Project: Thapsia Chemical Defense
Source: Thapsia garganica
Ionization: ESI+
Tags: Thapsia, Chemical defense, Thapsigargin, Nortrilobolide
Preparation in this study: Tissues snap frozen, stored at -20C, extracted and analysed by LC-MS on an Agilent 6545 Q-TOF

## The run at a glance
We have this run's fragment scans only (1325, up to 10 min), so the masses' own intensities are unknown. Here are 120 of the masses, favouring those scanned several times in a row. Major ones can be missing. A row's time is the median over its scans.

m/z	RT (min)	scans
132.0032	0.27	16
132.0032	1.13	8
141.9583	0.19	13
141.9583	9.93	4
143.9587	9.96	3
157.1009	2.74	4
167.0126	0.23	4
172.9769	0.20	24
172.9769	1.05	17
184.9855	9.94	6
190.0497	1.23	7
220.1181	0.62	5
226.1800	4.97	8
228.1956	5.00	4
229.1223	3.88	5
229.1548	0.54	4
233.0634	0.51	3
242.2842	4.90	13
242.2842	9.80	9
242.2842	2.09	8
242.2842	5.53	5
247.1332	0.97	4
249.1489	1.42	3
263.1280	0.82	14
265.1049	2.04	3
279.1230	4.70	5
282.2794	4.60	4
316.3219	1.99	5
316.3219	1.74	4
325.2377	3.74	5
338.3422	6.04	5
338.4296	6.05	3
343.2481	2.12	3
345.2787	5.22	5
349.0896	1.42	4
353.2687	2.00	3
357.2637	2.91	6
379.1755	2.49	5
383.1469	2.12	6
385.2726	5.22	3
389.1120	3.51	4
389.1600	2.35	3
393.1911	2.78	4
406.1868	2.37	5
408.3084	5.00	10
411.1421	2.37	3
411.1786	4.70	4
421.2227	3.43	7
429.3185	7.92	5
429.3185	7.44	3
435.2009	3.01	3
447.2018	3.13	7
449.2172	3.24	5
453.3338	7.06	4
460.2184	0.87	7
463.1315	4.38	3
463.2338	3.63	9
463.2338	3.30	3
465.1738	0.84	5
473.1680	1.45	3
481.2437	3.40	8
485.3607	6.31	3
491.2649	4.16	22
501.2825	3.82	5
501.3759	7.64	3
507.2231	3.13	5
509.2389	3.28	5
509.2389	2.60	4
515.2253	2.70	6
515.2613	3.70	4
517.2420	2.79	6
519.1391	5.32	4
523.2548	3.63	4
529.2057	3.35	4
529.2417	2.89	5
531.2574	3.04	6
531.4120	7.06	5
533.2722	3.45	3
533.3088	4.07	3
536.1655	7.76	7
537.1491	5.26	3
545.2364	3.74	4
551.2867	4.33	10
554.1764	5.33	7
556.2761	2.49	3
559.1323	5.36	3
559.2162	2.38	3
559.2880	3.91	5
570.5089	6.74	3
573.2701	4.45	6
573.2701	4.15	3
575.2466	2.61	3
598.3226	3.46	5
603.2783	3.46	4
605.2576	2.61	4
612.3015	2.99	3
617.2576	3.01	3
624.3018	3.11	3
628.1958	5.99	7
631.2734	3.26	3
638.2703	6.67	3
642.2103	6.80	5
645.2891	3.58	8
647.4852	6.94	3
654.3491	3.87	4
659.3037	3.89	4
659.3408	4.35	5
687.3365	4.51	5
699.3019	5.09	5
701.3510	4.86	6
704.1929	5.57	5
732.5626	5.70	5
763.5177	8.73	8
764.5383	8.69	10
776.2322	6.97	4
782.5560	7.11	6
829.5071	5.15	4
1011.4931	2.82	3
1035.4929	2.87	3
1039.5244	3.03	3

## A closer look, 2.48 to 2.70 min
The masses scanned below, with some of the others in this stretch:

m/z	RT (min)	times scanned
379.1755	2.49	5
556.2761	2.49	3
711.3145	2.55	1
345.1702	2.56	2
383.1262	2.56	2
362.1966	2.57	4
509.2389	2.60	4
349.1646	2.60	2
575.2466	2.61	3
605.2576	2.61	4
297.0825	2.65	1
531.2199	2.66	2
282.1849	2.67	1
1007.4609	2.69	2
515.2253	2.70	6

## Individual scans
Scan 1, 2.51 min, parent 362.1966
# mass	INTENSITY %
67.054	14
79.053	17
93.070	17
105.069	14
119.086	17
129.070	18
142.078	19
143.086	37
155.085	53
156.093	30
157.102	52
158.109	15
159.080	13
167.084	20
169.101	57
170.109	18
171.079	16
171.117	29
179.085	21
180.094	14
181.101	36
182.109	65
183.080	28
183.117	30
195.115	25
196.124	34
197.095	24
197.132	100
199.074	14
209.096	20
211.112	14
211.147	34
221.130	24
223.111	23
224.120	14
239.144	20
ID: Likely calcium adduct ion: CaC16H34O6+. (p = 0.69)

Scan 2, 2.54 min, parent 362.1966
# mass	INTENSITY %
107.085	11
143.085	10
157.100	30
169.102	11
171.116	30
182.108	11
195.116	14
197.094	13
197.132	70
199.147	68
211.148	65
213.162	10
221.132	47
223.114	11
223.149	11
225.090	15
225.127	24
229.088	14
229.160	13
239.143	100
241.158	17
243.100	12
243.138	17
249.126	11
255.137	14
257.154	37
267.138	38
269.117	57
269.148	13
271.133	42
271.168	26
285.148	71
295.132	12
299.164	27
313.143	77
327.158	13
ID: Likely calcium adduct ion: CaC16H34O6+. (p = 0.77)

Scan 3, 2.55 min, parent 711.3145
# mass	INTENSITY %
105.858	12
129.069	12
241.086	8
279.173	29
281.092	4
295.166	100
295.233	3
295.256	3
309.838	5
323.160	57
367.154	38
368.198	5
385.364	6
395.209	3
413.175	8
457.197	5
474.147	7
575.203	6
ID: Best ion formula, uncertain: C40H48NaO10+. (p = 0.57).
Peak formulas, by exact mass: 323.160 = C19H24NaO3+; 241.086 = C15H13O3+; 129.069 = C10H9+
Chance of each structure for C20H24O5 [2M+Na]+: CC(C)c1cc2c(c(=O)oc1=O)C13CCCC(C)(C)C1CC2OC3=O 0.16; transtaganolide C, C=CC1(C)CCC2C(C)(C)C3C=C4C=C(OC)OC(=O)C1C42OC3=O 0.07; CC1CCC2(C)C3(C)CCC2(OC3=O)C12CC(c1ccoc1)OC2=O 0.03; not listed 0.74

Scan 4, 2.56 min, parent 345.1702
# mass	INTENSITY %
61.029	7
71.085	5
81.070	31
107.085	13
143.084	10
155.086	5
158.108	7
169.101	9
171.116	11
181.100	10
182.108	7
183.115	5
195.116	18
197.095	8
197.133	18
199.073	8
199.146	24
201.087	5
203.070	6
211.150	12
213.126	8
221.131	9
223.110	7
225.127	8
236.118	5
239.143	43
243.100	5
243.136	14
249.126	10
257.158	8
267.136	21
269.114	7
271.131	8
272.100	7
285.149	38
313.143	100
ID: Ion C20H25O5+, likely [M+H]+ of C20H24O5; structure open. (p = 0.92).
Peak formulas, by exact mass: 313.143 = C19H21O4+ (CH4O lost); 285.149 = C18H21O3+ (C2H4O2 lost); 271.131 = C17H19O3+ (C3H6O2 lost); 267.136 = C18H19O2+ (C2H6O3 lost); 249.126 = C18H17O+; 243.136 = C16H19O2+; 243.100 = C15H15O3+; 239.143 = C17H19O+; 225.127 = C16H17O+; 223.110 = C16H15O+; 221.131 = C17H17+; 213.126 = C15H17O+; 203.070 = C12H11O3+; 199.146 = C15H19+; 197.133 = C15H17+; 197.095 = C14H13O+; 195.116 = C15H15+; 183.115 = C14H15+; 181.100 = C14H13+; 171.116 = C13H15+; 169.101 = C13H13+; 155.086 = C12H11+; 143.084 = C11H11+; 107.085 = C8H11+; 81.070 = C6H9+; 71.085 = C5H11+; 61.029 = C2H5O2+
Chance of each structure for C20H24O5 [M+H]+: C=C1CC23CC1CCC2C1(CCC=O)OC(=O)C(=C)C1C3C(=O)OC 0.07; C=C1CC23CC1CCC2C12OC1C1CC(C)(C(=O)O1)C2C3C(=O)OC 0.05; C=C1CC23CC1CCC2C12CC4OC4C(C)(C(=O)O1)C2C3C(=O)OC 0.04; not listed 0.84

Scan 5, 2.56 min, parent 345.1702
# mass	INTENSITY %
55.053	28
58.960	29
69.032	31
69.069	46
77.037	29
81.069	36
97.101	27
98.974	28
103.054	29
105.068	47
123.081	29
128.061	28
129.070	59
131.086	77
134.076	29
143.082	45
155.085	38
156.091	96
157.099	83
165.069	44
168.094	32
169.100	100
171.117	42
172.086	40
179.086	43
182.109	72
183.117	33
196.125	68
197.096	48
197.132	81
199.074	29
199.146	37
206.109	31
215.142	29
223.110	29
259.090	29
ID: Ion C20H25O5+, likely [M+H]+ of C20H24O5; structure open. (p = 0.79).
Peak formulas, by exact mass: 223.110 = C16H15O+; 215.142 = C15H19O+; 206.109 = C16H14+•; 199.146 = C15H19+; 199.074 = C13H11O2+; 197.132 = C15H17+; 197.096 = C14H13O+; 196.125 = C15H16+•; 183.117 = C14H15+; 182.109 = C14H14+•; 179.086 = C14H11+; 171.117 = C13H15+; 169.100 = C13H13+; 168.094 = C13H12+•; 165.069 = C13H9+; 155.085 = C12H11+; 131.086 = C10H11+; 129.070 = C10H9+; 128.061 = C10H8+•; 105.068 = C8H9+; 103.054 = C8H7+; 97.101 = C7H13+; 81.069 = C6H9+; 69.069 = C5H9+; 69.032 = C4H5O+; 55.053 = C4H7+

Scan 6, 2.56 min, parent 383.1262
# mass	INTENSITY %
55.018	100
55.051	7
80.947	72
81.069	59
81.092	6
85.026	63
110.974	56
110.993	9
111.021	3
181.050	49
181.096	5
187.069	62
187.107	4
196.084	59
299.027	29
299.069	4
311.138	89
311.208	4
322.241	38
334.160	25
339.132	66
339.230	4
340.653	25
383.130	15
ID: Comes out with scan 4, and together they fit one molecule, C20H24O5, as [M+H]+ there and [M+K]+ here. So this ion is probably C20H24KO5+.
Peak formulas, by exact mass: 339.132 = C19H24KO3+ (CO2 lost); 311.138 = C18H24KO2+ (C2O3 lost); 181.050 = C9H9O4+; 81.069 = C6H9+; 55.018 = C3H3O+

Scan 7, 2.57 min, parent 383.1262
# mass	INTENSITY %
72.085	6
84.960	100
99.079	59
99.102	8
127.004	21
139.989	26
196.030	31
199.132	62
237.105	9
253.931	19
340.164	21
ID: Elutes with scan 4, and the two masses fit one molecule, C20H24O5, as [M+H]+ there and [M+K]+ here. The ion is then C20H24KO5+.

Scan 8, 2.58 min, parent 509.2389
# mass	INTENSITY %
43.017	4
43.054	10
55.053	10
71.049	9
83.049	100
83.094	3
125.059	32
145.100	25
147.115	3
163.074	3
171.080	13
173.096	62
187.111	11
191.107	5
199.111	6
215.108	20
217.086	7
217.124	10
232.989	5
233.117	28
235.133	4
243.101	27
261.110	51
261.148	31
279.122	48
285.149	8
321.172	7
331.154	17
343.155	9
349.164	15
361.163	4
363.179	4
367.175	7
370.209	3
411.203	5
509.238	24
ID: Tentatively Nortrilobolide, CC=C(C)C(=O)OC1CC2C(=C1C)C1OC(=O)C(C)(O)C1(O)C(OC(=O)CCC)CC2(C)OC(C)=O (C26H36O10, [M+H]+). (p = 0.54).
Peak formulas, by exact mass: 509.238 = precursor; 411.203 = C21H31O8+ (C5H6O2 lost); 367.175 = C19H27O7+; 363.179 = C20H27O6+; 361.163 = C20H25O6+; 349.164 = C19H25O6+; 343.155 = C20H23O5+; 331.154 = C19H23O5+; 285.149 = C18H21O3+; 279.122 = C15H19O5+; 261.148 = C16H21O3+; 261.110 = C15H17O4+; 243.101 = C15H15O3+; 233.117 = C14H17O3+; 217.086 = C13H13O3+; 199.111 = C14H15O+; 191.107 = C12H15O2+; 187.111 = C13H15O+; 173.096 = C12H13O+; 171.080 = C12H11O+; 145.100 = C11H13+; 125.059 = C7H9O2+; 83.049 = C5H7O+; 71.049 = C4H7O+; 55.053 = C4H7+; 43.054 = C3H7+
Chance of each structure for C26H36O10 [M+H]+: Nortrilobolide, CC=C(C)C(=O)OC1CC2C(=C1C)C1OC(=O)C(C)(O)C1(O)C(OC(=O)CCC)CC2(C)OC(C)=O 0.54; not listed 0.46

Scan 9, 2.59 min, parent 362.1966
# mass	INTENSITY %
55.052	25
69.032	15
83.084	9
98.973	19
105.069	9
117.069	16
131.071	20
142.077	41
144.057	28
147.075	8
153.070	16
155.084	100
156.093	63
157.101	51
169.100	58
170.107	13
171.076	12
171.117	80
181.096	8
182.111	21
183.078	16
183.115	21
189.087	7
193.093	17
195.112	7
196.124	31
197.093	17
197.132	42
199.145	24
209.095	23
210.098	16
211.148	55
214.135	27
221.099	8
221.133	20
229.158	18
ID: Ion C20H28NO5+, likely [M+NH4]+ of C20H24O5; structure open. (p = 0.84).
Peak formulas, by exact mass: 229.158 = C16H21O+; 221.133 = C17H17+; 214.135 = C15H18O+•; 211.148 = C16H19+; 197.132 = C15H17+; 196.124 = C15H16+•; 171.117 = C13H15+; 169.100 = C13H13+; 157.101 = C12H13+; 156.093 = C12H12+•; 155.084 = C12H11+; 153.070 = C12H9+; 144.057 = C10H8O+•; 142.077 = C11H10+•; 131.071 = C6H11O3+; 117.069 = C9H9+; 105.069 = C8H9+; 83.084 = C6H11+; 69.032 = C4H5O+
Chance of each structure for C20H24O5 [M+NH4]+: C=C1C(=O)OC2C=C(C)CCC=C(C=O)CC(OC(=O)C(C)=CC)C12 0.31; 3-Dehydronobilin, C=C1C(=O)OC2C=C(C)C(=O)CC=C(C)CC(OC(=O)C(C)=CC)C12 0.14; C=C(C)C(=O)OC1CC(C(C)=O)=CCCC(C)=CC2OC(=O)C(=C)C21 0.10; not listed 0.45

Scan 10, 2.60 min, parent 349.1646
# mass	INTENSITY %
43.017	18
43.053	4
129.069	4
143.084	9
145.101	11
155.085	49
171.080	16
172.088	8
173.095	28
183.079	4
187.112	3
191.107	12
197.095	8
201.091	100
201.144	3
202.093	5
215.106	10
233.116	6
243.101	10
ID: Best ion formula, uncertain: C19H25O6+. (p = 0.64).
Peak formulas, by exact mass: 243.101 = C15H15O3+; 233.116 = C14H17O3+; 215.106 = C14H15O2+; 201.091 = C13H13O2+; 197.095 = C14H13O+; 191.107 = C12H15O2+; 173.095 = C12H13O+; 171.080 = C12H11O+; 155.085 = C12H11+; 145.101 = C11H13+; 143.084 = C11H11+; 129.069 = C10H9+; 43.053 = C3H7+; 43.017 = C2H3O+

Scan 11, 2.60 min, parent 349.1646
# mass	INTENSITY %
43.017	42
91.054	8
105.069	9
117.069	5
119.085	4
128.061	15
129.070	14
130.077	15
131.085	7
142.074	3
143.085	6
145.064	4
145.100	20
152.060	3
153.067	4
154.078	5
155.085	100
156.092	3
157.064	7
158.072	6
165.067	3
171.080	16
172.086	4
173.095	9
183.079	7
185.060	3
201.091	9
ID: Ion formula C19H25O6+; adduct and structure open. This scan alone may not settle the call. (p = 0.96).
Peak formulas, by exact mass: 201.091 = C13H13O2+; 183.079 = C13H11O+; 173.095 = C12H13O+; 171.080 = C12H11O+; 157.064 = C11H9O+; 155.085 = C12H11+; 145.100 = C11H13+; 145.064 = C10H9O+; 143.085 = C11H11+; 131.085 = C10H11+; 130.077 = C10H10+•; 129.070 = C10H9+; 128.061 = C10H8+•; 117.069 = C9H9+; 105.069 = C8H9+; 91.054 = C7H7+; 43.017 = C2H3O+

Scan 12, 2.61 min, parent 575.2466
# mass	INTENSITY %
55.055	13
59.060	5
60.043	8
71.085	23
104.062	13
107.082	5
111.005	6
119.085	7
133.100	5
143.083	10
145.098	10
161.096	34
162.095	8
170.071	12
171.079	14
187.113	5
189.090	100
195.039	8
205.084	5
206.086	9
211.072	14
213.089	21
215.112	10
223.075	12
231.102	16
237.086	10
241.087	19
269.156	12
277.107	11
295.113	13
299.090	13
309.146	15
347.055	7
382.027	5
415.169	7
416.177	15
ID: Ion C28H40NaO11+, likely [M+Na]+ of C28H40O11; structure open. This scan alone may not settle the call. (p = 0.91).
Peak formulas, by exact mass: 416.177 = C21H29NaO7+•; 415.169 = C21H28NaO7+; 277.107 = C15H17O5+; 231.102 = C14H15O3+; 223.075 = C15H11O2+; 211.072 = C12H12NaO2+; 189.090 = C12H13O2+; 171.079 = C12H11O+; 170.071 = C12H10O+•; 161.096 = C11H13O+; 133.100 = C10H13+; 119.085 = C9H11+; 111.005 = C3H4NaO3+; 104.062 = C8H8+•; 71.085 = C5H11+; 55.055 = C4H7+
Chance of each structure for C28H40O11 [M+Na]+: CC=C(C)C(=O)OC1C(C)=C2C(C1OC(=O)CCCCC)C(C)(OC(C)=O)CC(O)C1(O)C2OC(=O)C1(C)O 0.41; not listed 0.59

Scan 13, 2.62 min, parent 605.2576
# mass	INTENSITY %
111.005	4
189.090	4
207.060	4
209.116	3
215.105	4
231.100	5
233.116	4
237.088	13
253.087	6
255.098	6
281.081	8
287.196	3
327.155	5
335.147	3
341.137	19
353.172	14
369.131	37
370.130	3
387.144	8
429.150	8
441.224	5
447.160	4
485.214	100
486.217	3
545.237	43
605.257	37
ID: Ion C29H42NaO12+, likely [M+Na]+ of C29H42O12; structure open. (p = 0.85).
Peak formulas, by exact mass: 605.257 = precursor; 429.150 = C21H26NaO8+; 387.144 = C21H23O7+; 369.131 = C19H22NaO6+; 327.155 = C18H24NaO4+; 281.081 = C17H13O4+; 255.098 = C14H16NaO3+; 253.087 = C16H13O3+; 237.088 = C14H14NaO2+; 215.105 = C14H15O2+; 189.090 = C12H13O2+

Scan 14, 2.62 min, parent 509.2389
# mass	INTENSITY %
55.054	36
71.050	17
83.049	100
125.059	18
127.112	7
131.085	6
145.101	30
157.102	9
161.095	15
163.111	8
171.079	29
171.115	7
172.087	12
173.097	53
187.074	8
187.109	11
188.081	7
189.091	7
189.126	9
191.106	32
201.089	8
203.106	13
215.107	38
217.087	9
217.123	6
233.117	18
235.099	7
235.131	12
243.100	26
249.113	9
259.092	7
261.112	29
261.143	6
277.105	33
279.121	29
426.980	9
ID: Tentatively Nortrilobolide, CC=C(C)C(=O)OC1CC2C(=C1C)C1OC(=O)C(C)(O)C1(O)C(OC(=O)CCC)CC2(C)OC(C)=O (C26H36O10, [M+H]+). (p = 0.53).
Peak formulas, by exact mass: 279.121 = C15H19O5+; 277.105 = C15H17O5+; 261.112 = C15H17O4+; 249.113 = C14H17O4+; 243.100 = C15H15O3+; 235.131 = C14H19O3+; 233.117 = C14H17O3+; 217.087 = C13H13O3+; 215.107 = C14H15O2+; 203.106 = C13H15O2+; 201.089 = C13H13O2+; 191.106 = C12H15O2+; 189.126 = C13H17O+; 189.091 = C12H13O2+; 187.074 = C12H11O2+; 172.087 = C12H12O+•; 171.079 = C12H11O+; 163.111 = C11H15O+; 161.095 = C11H13O+; 145.101 = C11H13+; 131.085 = C10H11+; 127.112 = C8H15O+; 125.059 = C7H9O2+; 83.049 = C5H7O+; 71.050 = C4H7O+; 55.054 = C4H7+
Chance of each structure for C26H36O10 [M+H]+: Nortrilobolide, CC=C(C)C(=O)OC1CC2C(=C1C)C1OC(=O)C(C)(O)C1(O)C(OC(=O)CCC)CC2(C)OC(C)=O 0.53; not listed 0.47

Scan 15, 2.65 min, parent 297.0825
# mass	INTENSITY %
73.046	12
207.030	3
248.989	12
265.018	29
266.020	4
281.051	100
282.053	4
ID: Reads as siloxane background ion. (p = 0.95)

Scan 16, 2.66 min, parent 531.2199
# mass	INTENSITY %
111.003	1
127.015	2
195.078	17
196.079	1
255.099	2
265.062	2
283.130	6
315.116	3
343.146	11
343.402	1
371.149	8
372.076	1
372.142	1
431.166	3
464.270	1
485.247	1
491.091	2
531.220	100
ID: Elutes with scan 8, and together they fit one molecule, C26H36O10, as [M+H]+ there and [M+Na]+ here. Tentatively Nortrilobolide, CC=C(C)C(=O)OC1CC2C(=C1C)C1OC(=O)C(C)(O)C1(O)C(OC(=O)CCC)CC2(C)OC(C)=O (C26H36O10, [M+Na]+). Another ion of the same compound would help confirm this. (p = 0.57).
Peak formulas, by exact mass: 531.220 = precursor; 371.149 = C21H23O6+; 283.130 = C16H20NaO3+; 255.099 = C14H16NaO3+; 195.078 = C12H12NaO+; 127.015 = C7H4NaO+

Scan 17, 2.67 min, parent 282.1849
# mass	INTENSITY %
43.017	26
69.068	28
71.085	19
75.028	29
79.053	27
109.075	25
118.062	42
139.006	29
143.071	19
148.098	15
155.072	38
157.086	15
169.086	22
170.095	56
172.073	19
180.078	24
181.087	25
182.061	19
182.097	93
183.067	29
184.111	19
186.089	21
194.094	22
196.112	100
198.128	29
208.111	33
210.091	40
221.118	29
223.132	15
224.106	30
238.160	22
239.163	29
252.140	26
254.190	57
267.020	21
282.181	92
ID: Tentative formulas, best first: C19H24NO+ 0.84. If right, neutral C19H23NO, [M+H]+. Assuming C19H24NO+: assigned product ions: 254.190 C18H24N+, 238.160 C17H20N+, 224.106 C15H14NO+, 210.091 C14H12NO+, 208.111 C15H14N+, 198.128 C14H16N+, 196.112 C14H14N+, 184.111 C13H14N+, 182.097 C13H12N+, 79.053 C6H7+, 71.085 C5H11+, 43.017 C2H3O+. Precursor loses CO to 254.190.

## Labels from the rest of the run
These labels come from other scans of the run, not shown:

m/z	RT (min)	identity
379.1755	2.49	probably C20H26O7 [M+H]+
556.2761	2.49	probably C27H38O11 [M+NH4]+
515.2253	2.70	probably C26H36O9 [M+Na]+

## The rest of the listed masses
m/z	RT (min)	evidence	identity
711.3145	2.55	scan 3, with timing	probably [2M+Na]+ of the molecule that gives 345.1702 (C20H24O5)
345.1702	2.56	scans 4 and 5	probably C20H24O5 [M+H]+
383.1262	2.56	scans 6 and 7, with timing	probably [M+K]+ of the molecule that gives 345.1702 (C20H24O5)
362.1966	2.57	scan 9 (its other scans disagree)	probably C20H24O5 [M+NH4]+
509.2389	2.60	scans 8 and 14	tentatively Nortrilobolide, C26H36O10 [M+H]+
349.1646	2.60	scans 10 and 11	tentatively C19H25O6+
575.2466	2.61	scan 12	probably C28H40O11 [M+Na]+
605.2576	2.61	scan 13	probably C29H42O12 [M+Na]+
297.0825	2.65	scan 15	probably a siloxane background ion
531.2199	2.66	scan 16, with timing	probably [M+Na]+ of the molecule that gives 509.2389 (tentatively Nortrilobolide)
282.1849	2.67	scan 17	not assigned
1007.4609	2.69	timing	probably [2M+Na]+ of the molecule that gives 515.2253 (C26H36O9)

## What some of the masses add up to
- At 2.56 min, 3 masses probably come from one molecule, C20H24O5: 345.1702 [M+H]+, 383.1262 [M+K]+ and 711.3145 [2M+Na]+.
- At 2.60 min, 2 masses probably come from one molecule, tentatively Nortrilobolide (C26H36O10): 509.2389 [M+H]+ and 531.2199 [M+Na]+.
- At 2.70 min, 2 masses probably come from one molecule, C26H36O9: 515.2253 [M+Na]+ and 1007.4609 [2M+Na]+.